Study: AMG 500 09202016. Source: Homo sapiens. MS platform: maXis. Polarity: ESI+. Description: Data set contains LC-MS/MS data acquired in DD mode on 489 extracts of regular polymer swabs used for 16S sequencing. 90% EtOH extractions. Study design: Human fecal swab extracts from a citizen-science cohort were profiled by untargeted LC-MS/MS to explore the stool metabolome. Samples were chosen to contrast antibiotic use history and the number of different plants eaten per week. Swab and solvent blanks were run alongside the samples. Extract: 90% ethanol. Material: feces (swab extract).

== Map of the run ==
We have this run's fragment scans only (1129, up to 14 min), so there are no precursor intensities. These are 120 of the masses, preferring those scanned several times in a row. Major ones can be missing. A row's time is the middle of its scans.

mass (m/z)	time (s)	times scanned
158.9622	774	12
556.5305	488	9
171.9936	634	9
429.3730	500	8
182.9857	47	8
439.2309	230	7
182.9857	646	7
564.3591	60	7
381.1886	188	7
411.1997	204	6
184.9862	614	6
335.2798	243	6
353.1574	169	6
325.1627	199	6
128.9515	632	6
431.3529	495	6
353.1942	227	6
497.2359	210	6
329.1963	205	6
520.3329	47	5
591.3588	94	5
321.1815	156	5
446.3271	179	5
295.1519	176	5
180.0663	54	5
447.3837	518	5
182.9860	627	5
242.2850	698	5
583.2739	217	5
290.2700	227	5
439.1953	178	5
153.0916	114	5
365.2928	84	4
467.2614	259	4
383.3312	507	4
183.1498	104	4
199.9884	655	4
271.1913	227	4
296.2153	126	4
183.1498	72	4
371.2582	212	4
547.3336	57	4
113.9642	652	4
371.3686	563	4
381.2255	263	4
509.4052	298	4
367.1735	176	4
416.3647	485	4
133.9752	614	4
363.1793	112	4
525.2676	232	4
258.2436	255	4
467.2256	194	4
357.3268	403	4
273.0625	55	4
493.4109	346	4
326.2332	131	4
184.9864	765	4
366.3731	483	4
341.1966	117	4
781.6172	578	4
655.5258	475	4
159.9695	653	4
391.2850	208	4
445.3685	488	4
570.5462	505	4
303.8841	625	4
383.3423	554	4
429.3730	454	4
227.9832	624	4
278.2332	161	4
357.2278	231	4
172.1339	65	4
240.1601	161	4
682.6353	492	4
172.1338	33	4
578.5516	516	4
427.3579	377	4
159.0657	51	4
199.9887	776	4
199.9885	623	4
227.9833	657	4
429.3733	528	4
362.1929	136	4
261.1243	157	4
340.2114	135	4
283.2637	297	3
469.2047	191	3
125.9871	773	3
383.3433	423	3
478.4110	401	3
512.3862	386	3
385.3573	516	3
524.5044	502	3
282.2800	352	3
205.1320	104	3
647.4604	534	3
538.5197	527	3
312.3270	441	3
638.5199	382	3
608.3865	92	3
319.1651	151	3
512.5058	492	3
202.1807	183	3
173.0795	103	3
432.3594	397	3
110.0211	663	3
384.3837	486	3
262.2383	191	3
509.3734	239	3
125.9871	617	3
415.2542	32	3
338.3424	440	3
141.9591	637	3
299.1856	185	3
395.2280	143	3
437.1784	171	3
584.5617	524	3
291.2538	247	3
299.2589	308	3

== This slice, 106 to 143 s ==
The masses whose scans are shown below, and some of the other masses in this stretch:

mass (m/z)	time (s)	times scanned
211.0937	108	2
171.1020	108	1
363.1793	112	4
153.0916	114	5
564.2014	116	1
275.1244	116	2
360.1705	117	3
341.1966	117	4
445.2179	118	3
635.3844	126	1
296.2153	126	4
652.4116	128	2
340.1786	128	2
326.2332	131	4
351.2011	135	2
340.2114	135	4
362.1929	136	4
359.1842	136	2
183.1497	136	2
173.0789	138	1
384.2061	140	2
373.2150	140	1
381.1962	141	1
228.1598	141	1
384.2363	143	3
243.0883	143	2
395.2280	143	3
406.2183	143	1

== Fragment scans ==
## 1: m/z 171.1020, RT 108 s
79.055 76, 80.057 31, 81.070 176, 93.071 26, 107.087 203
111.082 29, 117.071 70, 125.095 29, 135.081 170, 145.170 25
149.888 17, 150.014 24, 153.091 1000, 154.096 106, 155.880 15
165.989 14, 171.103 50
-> Assigned ions: 153.091 C9H13O2+, 107.087 C8H11+, 81.070 C6H9+. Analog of Terrein (CCCC1CC(=O)C(=O)C1=O); mass difference +16.0313, +CH4. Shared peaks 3, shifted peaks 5. Ion C9H15O3+, neutral C9H14O3. The formula is firmer than the structure.

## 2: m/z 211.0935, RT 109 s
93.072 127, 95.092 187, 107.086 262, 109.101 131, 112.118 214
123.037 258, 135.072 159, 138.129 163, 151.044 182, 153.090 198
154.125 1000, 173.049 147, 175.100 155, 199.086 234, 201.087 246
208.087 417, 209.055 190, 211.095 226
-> Low-mass fragments fit 109.101 C8H13+. No confident formula. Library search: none.

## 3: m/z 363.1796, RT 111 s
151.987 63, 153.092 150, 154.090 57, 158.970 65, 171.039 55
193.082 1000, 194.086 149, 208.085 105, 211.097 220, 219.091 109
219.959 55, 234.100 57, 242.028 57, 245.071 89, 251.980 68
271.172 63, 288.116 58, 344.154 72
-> Ion formula probably C18H28NaO6+. A better scan would help confirm this.

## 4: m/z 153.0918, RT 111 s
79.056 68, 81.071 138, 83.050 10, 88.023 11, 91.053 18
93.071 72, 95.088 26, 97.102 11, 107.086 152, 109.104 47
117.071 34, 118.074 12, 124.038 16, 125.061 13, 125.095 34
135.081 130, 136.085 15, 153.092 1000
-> Neutral losses: H2O to 135.081, 2 H2O to 117.071, CH2O2 to 107.086, C2H4O2 to 93.071. Composition C9H13O2+; not identified further. A better scan would help confirm this. Confidence 0.97.

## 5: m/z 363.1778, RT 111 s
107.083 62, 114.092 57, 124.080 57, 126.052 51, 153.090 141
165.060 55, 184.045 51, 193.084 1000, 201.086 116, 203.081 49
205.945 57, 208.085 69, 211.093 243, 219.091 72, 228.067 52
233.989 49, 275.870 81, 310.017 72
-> Peaks explained: 193.084 C9H14NaO3+, 153.090 C7H14NaO2+. Ion formula probably C18H28NaO6+. Confidence 0.82.

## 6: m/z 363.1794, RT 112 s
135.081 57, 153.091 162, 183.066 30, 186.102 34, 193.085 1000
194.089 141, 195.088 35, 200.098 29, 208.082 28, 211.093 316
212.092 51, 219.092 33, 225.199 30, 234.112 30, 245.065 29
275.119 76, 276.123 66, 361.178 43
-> Ion formula probably C18H28NaO6+. A better scan would help confirm this. Confidence 0.80.

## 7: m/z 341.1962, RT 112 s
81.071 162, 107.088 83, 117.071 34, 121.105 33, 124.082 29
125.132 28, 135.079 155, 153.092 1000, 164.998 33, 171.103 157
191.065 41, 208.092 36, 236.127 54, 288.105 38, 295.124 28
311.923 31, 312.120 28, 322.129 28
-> Composition C18H29O6+; not identified further. Another ion of the same compound would help confirm this. Confidence 0.95.

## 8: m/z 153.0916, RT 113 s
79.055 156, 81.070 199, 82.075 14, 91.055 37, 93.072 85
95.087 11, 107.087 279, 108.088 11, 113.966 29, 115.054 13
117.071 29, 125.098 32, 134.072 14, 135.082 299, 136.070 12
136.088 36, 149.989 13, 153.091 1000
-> Neutral losses: H2O to 135.082, CO to 125.098, CH2O2 to 107.087, C2H4O2 to 93.072. Ion C9H13O2+, likely [M+H]+ of C9H12O2; structure open. A better scan would help confirm this. Confidence 0.90.

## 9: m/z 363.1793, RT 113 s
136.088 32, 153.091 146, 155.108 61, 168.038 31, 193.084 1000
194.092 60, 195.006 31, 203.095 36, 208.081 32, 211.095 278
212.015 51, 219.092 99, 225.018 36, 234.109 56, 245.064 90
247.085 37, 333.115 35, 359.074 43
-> Peaks explained: 211.095 C9H16NaO4+, 193.084 C9H14NaO3+, 155.108 C9H15O2+, 153.091 C9H13O2+. Ion formula probably C18H28NaO6+. Confidence 0.59.

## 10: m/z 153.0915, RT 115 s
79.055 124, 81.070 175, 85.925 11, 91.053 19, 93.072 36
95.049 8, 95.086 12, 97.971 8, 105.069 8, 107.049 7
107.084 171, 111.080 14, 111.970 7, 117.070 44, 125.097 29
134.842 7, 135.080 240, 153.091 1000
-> Neutral losses: CO to 125.097, 2 H2O to 117.070. Composition C9H13O2+; not identified further. A better scan would help confirm this.

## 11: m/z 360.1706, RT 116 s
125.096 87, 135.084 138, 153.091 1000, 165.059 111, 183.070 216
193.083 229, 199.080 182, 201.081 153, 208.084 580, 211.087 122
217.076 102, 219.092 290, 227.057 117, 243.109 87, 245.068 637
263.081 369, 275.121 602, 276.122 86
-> No confident formula. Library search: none.

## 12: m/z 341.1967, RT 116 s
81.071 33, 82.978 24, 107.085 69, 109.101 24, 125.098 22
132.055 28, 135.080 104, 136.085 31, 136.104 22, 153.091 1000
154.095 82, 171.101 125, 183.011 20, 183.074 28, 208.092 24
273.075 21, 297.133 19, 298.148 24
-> Ion formula probably C18H29O6+. Confidence 0.85.

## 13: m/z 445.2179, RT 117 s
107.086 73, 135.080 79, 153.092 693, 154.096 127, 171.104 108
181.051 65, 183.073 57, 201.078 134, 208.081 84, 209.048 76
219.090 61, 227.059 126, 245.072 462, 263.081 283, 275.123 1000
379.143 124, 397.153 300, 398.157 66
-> Low-mass fragments fit 107.086 C8H11+. No confident formula. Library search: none.

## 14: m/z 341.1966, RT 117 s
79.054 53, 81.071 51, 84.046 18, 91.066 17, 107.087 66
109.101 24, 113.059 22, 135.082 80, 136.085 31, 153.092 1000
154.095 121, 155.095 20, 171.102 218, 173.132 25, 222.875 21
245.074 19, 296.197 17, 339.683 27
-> Fragments: 171.102 C9H15O3+, 153.092 C9H13O2+, 135.082 C9H11O+, 107.087 C8H11+, 81.071 C6H9+, 79.054 C6H7+. Ion formula probably C18H29O6+. Confidence 0.85.

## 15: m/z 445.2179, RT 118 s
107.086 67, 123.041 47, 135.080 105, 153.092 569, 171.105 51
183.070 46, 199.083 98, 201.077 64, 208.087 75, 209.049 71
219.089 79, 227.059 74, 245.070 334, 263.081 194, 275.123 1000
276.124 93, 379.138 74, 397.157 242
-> Low-mass fragments fit 107.086 C8H11+. No confident formula. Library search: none.

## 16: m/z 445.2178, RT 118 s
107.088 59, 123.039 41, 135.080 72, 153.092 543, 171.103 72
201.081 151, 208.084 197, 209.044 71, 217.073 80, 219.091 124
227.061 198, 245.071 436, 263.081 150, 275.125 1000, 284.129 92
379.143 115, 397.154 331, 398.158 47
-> Low-mass fragments fit 171.103 C9H15O3+. No confident formula. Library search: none.

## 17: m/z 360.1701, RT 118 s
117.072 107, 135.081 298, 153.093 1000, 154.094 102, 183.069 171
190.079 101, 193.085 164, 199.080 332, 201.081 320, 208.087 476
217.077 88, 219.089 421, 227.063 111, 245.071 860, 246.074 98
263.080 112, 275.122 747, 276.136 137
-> Low-mass fragments fit 135.081 C9H11O+. No confident formula. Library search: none.

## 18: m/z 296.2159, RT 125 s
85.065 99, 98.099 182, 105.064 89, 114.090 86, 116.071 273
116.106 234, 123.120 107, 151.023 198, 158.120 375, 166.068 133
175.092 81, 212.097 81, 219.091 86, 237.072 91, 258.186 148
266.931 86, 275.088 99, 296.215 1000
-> Low-mass fragments fit 85.065 C5H9O+. No confident formula. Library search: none.

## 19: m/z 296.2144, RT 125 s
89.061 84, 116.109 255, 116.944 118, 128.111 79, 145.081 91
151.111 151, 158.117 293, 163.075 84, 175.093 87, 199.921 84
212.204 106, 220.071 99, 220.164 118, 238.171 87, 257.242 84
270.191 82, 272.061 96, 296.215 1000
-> Low-mass fragments fit 89.061 C4H9O2+. Commonly read as 89.061 (polyethylene glycol unit), though other structures fit. No confident formula. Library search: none.

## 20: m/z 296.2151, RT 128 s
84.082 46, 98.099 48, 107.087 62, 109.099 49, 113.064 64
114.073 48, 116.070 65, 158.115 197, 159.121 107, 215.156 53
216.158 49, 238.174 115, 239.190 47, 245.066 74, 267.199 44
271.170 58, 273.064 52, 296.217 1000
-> Low-mass fragments fit 107.087 C8H11+. No confident formula. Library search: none.

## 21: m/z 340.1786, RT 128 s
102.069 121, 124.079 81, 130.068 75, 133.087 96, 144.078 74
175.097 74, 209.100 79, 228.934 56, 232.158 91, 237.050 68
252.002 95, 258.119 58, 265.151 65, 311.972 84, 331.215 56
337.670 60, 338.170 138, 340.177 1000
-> Low-mass fragments fit 144.078 C5H10N3O2+, 133.087 C6H13O3+. Commonly read as 133.087 (polyethylene glycol unit), though other structures fit. No confident formula. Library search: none.

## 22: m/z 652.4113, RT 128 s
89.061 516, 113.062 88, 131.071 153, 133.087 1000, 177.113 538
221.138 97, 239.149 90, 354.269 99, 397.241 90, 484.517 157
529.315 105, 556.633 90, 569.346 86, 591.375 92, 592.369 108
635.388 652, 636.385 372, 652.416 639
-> Fragments: 636.385 C27H58NO15+, 635.388 C28H59O15+, 177.113 C8H17O4+, 133.087 C6H13O3+, 131.071 C6H11O3+. Composition C28H62NO15+; not identified further. Confidence 0.98. Likely class: Organooxygen compounds.

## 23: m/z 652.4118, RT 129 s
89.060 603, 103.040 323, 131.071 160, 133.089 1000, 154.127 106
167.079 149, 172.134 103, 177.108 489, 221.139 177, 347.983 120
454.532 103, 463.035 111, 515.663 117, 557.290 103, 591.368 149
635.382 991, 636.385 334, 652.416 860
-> Assigned ions: 221.139 C10H21O5+, 131.071 C6H11O3+, 103.040 C4H7O3+, 89.060 C4H9O2+. Ion formula probably C28H62NO15+. Confidence 0.75. Likely class: Organooxygen compounds.

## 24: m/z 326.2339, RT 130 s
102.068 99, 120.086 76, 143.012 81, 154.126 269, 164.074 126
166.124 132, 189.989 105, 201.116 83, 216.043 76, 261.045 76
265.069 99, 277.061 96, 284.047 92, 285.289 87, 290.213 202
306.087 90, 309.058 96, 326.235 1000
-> Neutral losses: 2 H2O to 290.213. Peaks explained: 290.213 C18H28NO2+, 166.124 C10H16NO+. Ion formula probably C18H32NO4+.

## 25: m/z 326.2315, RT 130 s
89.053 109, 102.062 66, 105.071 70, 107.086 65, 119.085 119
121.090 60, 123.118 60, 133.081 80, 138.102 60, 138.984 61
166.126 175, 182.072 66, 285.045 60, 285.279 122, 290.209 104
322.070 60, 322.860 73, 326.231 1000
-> Low-mass fragments fit 123.118 C9H15+, 119.085 C9H11+, 107.086 C8H11+, 105.071 C8H9+. No confident formula. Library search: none.

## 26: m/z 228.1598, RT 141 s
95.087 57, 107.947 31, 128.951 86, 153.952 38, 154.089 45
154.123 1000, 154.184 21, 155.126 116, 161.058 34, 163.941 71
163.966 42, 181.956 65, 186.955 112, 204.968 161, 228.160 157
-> Ion C12H22NO3+, likely [M+H]+ of C12H21NO3; structure open. Confidence 0.72.

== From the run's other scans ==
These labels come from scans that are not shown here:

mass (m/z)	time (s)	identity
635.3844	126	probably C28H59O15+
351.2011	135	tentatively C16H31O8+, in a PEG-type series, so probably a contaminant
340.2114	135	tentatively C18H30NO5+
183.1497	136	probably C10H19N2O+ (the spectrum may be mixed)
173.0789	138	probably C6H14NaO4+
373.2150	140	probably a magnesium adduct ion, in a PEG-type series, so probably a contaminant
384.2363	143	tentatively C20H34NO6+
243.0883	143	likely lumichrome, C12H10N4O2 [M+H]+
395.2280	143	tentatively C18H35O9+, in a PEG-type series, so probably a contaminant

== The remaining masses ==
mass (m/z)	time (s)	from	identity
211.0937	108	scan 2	not assigned
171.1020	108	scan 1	C9H15O3+
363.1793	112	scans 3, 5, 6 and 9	tentatively C18H28NaO6+
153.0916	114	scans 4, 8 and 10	probably C9H12O2 [M+H]+
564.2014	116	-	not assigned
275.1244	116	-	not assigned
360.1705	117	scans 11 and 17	not assigned
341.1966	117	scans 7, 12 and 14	probably C18H29O6+
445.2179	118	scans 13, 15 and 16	not assigned
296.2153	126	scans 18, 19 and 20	not assigned
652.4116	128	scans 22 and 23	C28H62NO15+
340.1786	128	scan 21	not assigned
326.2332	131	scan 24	tentatively C18H32NO4+
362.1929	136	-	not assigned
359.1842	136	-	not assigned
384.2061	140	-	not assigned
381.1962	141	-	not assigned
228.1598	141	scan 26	probably C12H21NO3 [M+H]+
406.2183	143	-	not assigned